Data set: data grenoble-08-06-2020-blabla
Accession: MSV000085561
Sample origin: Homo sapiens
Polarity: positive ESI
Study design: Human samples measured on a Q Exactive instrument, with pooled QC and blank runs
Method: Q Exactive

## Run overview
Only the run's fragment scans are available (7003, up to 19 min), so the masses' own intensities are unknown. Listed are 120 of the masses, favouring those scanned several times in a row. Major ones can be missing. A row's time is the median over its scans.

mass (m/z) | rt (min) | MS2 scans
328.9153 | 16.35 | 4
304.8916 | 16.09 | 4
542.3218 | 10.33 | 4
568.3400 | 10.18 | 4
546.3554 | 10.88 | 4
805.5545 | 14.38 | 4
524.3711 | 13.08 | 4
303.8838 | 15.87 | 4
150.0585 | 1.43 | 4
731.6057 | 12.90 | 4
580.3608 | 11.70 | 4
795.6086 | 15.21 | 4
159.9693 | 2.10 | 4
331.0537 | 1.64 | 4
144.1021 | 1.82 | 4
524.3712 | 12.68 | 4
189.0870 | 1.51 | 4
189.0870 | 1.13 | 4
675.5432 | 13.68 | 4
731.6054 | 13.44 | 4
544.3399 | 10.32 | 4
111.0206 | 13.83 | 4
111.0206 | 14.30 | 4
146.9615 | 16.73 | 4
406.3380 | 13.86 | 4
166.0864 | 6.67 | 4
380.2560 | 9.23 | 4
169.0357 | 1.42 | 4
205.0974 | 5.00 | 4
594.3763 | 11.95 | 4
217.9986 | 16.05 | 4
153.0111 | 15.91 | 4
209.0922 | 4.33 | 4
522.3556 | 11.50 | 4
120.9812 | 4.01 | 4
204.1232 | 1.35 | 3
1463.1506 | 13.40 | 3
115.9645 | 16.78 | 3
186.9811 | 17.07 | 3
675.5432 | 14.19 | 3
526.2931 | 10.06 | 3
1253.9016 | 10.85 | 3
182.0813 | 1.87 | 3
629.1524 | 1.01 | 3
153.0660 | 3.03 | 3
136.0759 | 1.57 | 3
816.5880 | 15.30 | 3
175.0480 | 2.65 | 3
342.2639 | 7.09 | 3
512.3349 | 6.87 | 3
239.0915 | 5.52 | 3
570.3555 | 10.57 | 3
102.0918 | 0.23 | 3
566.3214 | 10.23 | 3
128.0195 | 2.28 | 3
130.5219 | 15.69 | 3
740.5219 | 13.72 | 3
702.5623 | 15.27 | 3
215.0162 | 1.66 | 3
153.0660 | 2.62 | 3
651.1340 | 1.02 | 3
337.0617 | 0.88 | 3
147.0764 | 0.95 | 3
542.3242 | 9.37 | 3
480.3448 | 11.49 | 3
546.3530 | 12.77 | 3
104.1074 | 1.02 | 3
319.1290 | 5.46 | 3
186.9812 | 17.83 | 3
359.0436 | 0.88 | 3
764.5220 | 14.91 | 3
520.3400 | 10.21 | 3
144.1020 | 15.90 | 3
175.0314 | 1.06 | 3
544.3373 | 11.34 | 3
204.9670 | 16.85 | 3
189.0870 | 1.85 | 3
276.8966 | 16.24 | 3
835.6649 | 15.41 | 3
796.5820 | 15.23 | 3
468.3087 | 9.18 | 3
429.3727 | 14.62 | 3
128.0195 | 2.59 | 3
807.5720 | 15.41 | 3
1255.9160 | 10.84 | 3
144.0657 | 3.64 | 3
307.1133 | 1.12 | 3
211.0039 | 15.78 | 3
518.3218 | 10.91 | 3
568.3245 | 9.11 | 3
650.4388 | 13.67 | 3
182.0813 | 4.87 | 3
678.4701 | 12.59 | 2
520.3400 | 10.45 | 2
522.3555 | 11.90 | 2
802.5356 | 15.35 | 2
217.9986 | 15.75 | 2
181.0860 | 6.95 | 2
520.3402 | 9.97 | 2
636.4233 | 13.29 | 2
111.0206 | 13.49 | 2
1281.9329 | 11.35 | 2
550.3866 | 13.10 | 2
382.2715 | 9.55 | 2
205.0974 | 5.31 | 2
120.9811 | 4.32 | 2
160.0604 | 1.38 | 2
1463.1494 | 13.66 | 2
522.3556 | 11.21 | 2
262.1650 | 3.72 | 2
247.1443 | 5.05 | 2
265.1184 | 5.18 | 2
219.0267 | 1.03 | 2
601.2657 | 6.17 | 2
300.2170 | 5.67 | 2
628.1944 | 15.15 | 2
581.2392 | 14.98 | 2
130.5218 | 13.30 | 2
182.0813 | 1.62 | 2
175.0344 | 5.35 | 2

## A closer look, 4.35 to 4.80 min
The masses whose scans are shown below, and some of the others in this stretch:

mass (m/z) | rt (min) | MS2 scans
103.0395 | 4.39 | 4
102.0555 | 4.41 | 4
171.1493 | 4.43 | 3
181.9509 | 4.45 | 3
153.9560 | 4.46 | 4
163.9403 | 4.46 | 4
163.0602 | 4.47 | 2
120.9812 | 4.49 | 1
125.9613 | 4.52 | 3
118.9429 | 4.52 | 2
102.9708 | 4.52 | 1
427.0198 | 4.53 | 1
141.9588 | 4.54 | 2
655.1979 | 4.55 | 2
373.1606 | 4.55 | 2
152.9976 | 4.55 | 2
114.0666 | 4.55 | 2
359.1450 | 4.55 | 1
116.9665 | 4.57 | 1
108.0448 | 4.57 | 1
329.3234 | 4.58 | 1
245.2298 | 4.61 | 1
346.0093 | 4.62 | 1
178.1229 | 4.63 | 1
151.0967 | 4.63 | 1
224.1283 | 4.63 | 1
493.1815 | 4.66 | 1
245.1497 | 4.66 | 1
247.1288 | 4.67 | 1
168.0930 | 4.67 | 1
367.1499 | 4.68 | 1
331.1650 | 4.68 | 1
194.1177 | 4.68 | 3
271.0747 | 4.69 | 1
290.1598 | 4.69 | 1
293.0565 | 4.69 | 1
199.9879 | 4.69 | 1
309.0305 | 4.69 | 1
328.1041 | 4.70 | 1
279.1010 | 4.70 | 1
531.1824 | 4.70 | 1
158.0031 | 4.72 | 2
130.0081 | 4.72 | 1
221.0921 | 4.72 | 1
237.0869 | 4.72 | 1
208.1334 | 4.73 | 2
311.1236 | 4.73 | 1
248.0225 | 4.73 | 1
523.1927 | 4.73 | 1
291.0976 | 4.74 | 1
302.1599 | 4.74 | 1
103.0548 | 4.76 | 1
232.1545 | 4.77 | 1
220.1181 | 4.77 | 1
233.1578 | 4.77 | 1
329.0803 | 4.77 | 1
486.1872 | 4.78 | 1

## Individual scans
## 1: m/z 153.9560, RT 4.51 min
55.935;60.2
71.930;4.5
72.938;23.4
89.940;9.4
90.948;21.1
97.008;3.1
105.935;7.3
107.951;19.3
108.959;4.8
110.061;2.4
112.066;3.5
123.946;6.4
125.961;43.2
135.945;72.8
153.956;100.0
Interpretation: Probably not a sample metabolite as such: iron adduct ion, FeC2H5NO2Na+. (p = 0.97)

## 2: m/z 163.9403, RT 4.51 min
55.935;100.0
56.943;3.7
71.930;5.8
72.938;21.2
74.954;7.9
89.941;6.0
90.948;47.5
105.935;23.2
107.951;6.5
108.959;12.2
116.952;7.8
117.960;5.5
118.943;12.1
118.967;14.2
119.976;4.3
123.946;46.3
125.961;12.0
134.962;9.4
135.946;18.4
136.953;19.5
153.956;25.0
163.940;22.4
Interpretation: Reads as inorganic or metal-containing ion. (p = 0.80)

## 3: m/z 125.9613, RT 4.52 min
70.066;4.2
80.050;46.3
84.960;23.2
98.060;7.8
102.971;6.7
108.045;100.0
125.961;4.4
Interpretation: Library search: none. Formula: undetermined.

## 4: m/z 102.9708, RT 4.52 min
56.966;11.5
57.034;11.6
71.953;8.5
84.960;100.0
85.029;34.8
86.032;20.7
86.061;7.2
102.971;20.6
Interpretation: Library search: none. Formula: undetermined. Neutral losses: H2O to 84.960, CH2O2 to 56.966.

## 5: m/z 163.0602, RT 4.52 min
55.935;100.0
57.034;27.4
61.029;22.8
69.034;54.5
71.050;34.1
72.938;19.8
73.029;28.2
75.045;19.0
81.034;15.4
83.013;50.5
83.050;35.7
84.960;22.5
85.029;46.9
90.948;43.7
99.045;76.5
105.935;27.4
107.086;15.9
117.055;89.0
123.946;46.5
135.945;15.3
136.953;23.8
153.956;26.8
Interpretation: Composition C6H11O5+; not identified further. (p = 1.00).
Annotated peaks: 117.055 = C5H9O3+ (CH2O2 lost); 99.045 = C5H7O2+ (CH2O2 + H2O lost); 85.029 = C4H5O2+ (C2H6O3 lost); 83.050 = C5H7O+ (CH4O4 lost); 83.013 = C4H3O2+; 81.034 = C5H5O+; 75.045 = C3H7O2+ (C3H4O3 lost); 73.029 = C3H5O2+ (C3H6O3 lost); 71.050 = C4H7O+ (C2H4O4 lost); 69.034 = C4H5O+ (C2H6O4 lost); 61.029 = C2H5O2+; 57.034 = C3H5O+

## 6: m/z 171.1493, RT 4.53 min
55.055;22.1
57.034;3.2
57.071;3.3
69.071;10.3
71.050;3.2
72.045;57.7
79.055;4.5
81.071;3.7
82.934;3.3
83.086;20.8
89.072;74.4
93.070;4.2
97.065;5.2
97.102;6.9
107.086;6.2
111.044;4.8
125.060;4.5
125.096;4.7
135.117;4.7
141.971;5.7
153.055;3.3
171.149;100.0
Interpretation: Ion C9H19N2O+, likely [M+H]+ of C9H18N2O; structure open. (p = 0.85).
Annotated peaks: 171.149 = C9H19N2O+ (precursor); 125.096 = C8H13O+ (CH6N2 lost); 107.086 = C8H11+; 97.102 = C7H13+ (C2H6N2O lost); 97.065 = C6H9O+ (C3H10N2 lost); 93.070 = C7H9+; 89.072 = C3H9N2O+ (C6H10 lost); 83.086 = C6H11+ (C3H8N2O lost); 81.071 = C6H9+ (C3H10N2O lost); 79.055 = C6H7+; 72.045 = C3H6NO+ (C6H13N lost); 71.050 = C4H7O+; 69.071 = C5H9+; 57.071 = C4H9+; 57.034 = C3H5O+; 55.055 = C4H7+
Structure candidates for C9H18N2O [M+H]+, most likely first: 3-Cyclohexyl-1,1-dimethylurea, CN(C)C(=O)NC1CCCCC1 0.46; none of these 0.54

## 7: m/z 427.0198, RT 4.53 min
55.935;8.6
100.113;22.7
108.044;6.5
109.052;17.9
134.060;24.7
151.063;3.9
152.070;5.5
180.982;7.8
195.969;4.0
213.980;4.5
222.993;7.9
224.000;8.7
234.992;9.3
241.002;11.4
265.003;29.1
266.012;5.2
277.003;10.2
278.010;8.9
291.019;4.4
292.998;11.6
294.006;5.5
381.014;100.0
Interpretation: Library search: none. Formula: undetermined. Small ions: 134.060 C8H8NO+, 108.044 C6H6NO+, 100.113 C6H14N+.

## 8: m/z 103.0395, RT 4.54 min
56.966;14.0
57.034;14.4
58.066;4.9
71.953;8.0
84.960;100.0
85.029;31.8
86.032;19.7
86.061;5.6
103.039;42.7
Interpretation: Ion C4H7O3+, likely [M+H]+ of C4H6O3; structure open. Much of the strong signal is not assigned to this ion.

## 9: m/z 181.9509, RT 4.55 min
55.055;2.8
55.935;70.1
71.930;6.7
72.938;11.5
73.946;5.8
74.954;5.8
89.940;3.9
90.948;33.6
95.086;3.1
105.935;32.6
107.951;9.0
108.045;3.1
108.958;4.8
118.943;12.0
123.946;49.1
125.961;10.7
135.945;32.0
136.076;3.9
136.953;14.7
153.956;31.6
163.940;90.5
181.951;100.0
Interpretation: Reads as inorganic or metal-containing ion. (p = 0.80)

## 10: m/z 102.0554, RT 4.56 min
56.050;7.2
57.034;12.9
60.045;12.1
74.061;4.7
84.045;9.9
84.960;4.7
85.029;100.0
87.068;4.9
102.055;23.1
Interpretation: Ion C4H8NO2+, likely [M+H]+ of C4H7NO2; structure open. (p = 0.73).
Annotated peaks: 102.055 = C4H8NO2+ (precursor); 85.029 = C4H5O2+ (NH3 lost); 84.045 = C4H6NO+ (H2O lost); 74.061 = C3H8NO+ (CO lost); 60.045 = C2H6NO+ (C2H2O lost); 57.034 = C3H5O+ (CH3NO lost); 56.050 = C3H6N+ (CH2O2 lost)
Structure candidates for C4H7NO2 [M+H]+, most likely first: Acetoacetamide, CC(=O)CC(N)=O 0.26; none of these 0.74

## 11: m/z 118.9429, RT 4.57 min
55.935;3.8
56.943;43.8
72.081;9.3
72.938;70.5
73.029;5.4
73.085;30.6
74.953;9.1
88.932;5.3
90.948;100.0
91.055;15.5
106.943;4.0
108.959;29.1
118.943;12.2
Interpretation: Reads as inorganic or metal-containing ion. (p = 0.80)

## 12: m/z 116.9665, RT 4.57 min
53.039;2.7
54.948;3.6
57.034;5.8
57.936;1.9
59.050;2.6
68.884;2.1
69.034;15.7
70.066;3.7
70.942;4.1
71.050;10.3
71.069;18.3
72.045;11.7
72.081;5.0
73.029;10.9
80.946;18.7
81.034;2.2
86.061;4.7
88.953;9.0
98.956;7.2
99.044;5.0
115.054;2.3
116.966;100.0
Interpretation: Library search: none. Formula: undetermined. Neutral losses: H2O to 98.956, 2 H2O to 80.946.

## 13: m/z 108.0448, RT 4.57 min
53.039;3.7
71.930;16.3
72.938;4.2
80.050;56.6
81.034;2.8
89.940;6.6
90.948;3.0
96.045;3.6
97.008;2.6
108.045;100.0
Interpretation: Composition C6H6NO+; not identified further. (p = 1.00).
Annotated peaks: 108.045 = C6H6NO+ (precursor); 81.034 = C5H5O+ (HCN lost); 80.050 = C5H6N+ (CO lost); 53.039 = C4H5+ (C2HNO lost)

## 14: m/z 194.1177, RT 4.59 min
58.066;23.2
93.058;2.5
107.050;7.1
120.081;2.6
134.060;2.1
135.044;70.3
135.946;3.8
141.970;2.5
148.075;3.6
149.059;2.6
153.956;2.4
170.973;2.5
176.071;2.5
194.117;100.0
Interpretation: [M]+ of C11H16NO2; best candidate, uncertain: (4-carboxyphenyl)methyl-trimethylazanium, C[N+](C)(C)Cc1ccc(C(=O)O)cc1. (p = 0.56).
Annotated peaks: 194.117 = C11H16NO2+ (precursor); 148.075 = C9H10NO+ (C2H6O lost); 135.044 = C8H7O2+ (C3H9N lost); 107.050 = C7H7O+ (C4H9NO lost); 58.066 = C3H8N+
Structure candidates for C11H16NO2 [M]+, most likely first: (4-carboxyphenyl)methyl-trimethylazanium, C[N+](C)(C)Cc1ccc(C(=O)O)cc1 0.56; (3-carboxyphenyl)methyl-trimethylazanium, C[N+](C)(C)Cc1cccc(C(=O)O)c1 0.06; none of these 0.38

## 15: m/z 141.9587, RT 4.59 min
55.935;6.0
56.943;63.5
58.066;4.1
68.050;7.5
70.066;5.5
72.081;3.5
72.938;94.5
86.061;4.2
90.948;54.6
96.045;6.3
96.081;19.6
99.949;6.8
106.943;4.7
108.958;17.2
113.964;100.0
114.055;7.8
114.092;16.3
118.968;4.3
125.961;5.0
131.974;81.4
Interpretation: Reads as inorganic or metal-containing ion. (p = 0.80)

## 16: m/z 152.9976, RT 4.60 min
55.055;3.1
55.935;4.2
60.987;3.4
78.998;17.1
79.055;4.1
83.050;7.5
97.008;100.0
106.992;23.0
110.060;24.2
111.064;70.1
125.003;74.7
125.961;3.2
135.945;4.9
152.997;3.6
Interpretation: Reads as metal adduct ion. (p = 0.57)

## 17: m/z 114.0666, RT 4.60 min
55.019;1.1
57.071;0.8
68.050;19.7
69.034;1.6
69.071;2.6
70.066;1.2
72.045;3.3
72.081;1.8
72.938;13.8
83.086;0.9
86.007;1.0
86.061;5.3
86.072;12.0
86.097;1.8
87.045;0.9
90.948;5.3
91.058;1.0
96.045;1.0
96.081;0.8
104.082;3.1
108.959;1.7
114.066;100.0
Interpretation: Tentative composition C4H8N3O+.

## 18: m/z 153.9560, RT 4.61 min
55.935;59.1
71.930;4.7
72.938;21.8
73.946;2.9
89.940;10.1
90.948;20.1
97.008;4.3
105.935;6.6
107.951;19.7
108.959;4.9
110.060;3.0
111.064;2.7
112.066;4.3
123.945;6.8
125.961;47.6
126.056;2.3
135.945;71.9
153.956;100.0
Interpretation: Probably not a sample metabolite as such: iron adduct ion, FeC2H5NO2Na+. (p = 0.97)

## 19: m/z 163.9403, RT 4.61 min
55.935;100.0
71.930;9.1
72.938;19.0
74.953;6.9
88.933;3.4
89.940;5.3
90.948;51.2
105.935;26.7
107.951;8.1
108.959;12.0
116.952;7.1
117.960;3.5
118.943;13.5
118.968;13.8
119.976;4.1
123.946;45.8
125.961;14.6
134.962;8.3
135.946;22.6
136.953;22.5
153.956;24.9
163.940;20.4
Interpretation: Reads as inorganic or metal-containing ion. (p = 0.80)

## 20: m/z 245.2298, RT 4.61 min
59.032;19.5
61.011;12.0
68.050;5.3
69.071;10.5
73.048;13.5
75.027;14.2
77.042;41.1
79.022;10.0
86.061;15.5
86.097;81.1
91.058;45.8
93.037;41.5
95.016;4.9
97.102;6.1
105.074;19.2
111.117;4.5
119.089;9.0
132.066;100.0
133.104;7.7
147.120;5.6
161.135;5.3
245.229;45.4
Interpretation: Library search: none. Formula: undetermined.

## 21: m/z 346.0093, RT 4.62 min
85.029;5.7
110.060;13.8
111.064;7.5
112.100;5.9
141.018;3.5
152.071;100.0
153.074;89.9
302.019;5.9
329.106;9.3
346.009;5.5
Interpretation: Probably not a sample metabolite as such: iron adduct ion, FeC10H14N2O8+. This scan alone may not settle the call. (p = 0.70)

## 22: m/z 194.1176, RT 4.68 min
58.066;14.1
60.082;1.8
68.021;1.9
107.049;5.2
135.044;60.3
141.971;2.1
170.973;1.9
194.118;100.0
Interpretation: [M]+ of C11H16NO2; best candidate, uncertain: (4-carboxyphenyl)methyl-trimethylazanium, C[N+](C)(C)Cc1ccc(C(=O)O)cc1. (p = 0.57).
Annotated peaks: 194.118 = C11H16NO2+ (precursor); 135.044 = C8H7O2+ (C3H9N lost); 107.049 = C7H7O+ (C4H9NO lost); 58.066 = C3H8N+
Structure candidates for C11H16NO2 [M]+, most likely first: (4-carboxyphenyl)methyl-trimethylazanium, C[N+](C)(C)Cc1ccc(C(=O)O)cc1 0.57; (3-carboxyphenyl)methyl-trimethylazanium, C[N+](C)(C)Cc1cccc(C(=O)O)c1 0.06; none of these 0.37

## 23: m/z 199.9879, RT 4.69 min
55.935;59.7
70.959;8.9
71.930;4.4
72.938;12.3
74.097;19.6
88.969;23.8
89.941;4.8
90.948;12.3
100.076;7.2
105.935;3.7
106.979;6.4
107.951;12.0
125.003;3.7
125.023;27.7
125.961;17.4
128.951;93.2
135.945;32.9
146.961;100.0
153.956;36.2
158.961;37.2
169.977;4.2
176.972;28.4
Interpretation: Reads as inorganic or metal-containing ion. (p = 0.80)

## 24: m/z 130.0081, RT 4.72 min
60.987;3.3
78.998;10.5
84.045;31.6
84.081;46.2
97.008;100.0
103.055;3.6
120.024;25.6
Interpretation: Probably not a sample metabolite as such: aluminium adduct ion, AlC3H5NO3+. (p = 0.52)

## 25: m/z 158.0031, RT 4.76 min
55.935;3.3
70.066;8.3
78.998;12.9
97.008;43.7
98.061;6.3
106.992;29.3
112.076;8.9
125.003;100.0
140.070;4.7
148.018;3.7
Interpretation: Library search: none. Formula: undetermined.

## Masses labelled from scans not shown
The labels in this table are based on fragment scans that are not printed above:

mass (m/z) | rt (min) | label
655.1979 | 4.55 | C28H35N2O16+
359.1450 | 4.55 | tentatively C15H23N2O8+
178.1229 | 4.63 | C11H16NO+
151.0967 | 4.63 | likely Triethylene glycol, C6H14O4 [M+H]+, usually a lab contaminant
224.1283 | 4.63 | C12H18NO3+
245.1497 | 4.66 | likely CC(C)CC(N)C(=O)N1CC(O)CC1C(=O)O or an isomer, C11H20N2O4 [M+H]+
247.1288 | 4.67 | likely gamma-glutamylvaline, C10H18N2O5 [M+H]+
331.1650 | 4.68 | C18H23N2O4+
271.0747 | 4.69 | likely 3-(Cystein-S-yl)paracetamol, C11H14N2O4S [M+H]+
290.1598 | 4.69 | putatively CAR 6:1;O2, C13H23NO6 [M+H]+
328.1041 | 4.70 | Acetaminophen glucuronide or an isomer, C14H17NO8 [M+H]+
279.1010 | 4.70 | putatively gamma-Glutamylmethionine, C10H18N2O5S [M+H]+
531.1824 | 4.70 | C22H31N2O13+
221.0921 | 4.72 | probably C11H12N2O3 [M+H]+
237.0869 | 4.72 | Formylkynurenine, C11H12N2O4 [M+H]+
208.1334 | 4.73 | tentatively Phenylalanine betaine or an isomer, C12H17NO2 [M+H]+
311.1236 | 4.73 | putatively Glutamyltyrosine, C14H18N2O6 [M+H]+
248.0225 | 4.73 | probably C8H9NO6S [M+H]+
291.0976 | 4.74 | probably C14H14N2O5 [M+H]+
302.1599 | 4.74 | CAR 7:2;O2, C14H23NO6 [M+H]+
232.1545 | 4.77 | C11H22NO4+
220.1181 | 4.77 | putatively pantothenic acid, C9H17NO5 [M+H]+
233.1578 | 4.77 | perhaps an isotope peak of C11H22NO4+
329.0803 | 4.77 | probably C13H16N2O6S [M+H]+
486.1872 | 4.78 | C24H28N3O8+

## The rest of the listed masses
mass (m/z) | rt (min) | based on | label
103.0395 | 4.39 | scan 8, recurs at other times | probably C4H6O3 [M+H]+ (the spectrum may be mixed) (perhaps background, or a peak's tail)
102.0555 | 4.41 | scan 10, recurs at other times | probably C4H7NO2 [M+H]+ (perhaps background, or a peak's tail)
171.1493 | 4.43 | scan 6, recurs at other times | probably C9H18N2O [M+H]+ (perhaps background, or a peak's tail)
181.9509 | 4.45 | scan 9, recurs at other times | probably an inorganic or metal-containing ion (perhaps background, or a peak's tail)
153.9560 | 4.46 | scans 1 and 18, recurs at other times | probably an iron adduct ion (perhaps background, or a peak's tail)
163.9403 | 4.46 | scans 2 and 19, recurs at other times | probably an inorganic or metal-containing ion (perhaps background, or a peak's tail)
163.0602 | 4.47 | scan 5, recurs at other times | C6H11O5+ (perhaps background, or a peak's tail)
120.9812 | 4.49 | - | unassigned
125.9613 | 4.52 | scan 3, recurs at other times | unassigned (perhaps background, or a peak's tail)
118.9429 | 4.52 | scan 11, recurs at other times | probably an inorganic or metal-containing ion (perhaps background, or a peak's tail)
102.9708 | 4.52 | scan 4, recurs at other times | unassigned (perhaps background, or a peak's tail)
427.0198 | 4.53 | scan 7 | unassigned
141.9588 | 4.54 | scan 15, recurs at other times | probably an inorganic or metal-containing ion (perhaps background, or a peak's tail)
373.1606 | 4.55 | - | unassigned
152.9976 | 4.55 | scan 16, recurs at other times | probably a metal adduct ion (perhaps background, or a peak's tail)
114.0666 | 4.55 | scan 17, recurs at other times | tentatively C4H8N3O+ (perhaps background, or a peak's tail)
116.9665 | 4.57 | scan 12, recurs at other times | unassigned (perhaps background, or a peak's tail)
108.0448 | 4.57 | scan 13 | C6H6NO+
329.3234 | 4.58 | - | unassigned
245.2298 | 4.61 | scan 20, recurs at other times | unassigned (perhaps background, or a peak's tail)
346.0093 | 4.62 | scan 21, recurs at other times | probably an iron adduct ion (perhaps background, or a peak's tail)
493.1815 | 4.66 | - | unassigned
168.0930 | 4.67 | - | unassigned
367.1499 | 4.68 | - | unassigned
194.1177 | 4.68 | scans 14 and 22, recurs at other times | tentatively (4-carboxyphenyl)methyl-trimethylazanium, C11H16NO2 [M]+, usually a lab contaminant (perhaps background, or a peak's tail)
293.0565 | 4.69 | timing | probably [M+Na]+ of the molecule that gives 271.0747 (likely 3-(Cystein-S-yl)paracetamol)
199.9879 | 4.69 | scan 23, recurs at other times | probably an inorganic or metal-containing ion (perhaps background, or a peak's tail)
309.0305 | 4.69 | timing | probably [M+K]+ of the molecule that gives 271.0747 (likely 3-(Cystein-S-yl)paracetamol)
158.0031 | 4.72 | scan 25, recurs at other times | unassigned (perhaps background, or a peak's tail)
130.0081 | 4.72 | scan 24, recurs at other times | probably an aluminium adduct ion (perhaps background, or a peak's tail)
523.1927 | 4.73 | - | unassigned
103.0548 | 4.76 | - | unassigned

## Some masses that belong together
- At 4.69 min, 3 masses probably come from one molecule, likely 3-(Cystein-S-yl)paracetamol (C11H14N2O4S): 271.0747 [M+H]+, 293.0565 [M+Na]+ and 309.0305 [M+K]+.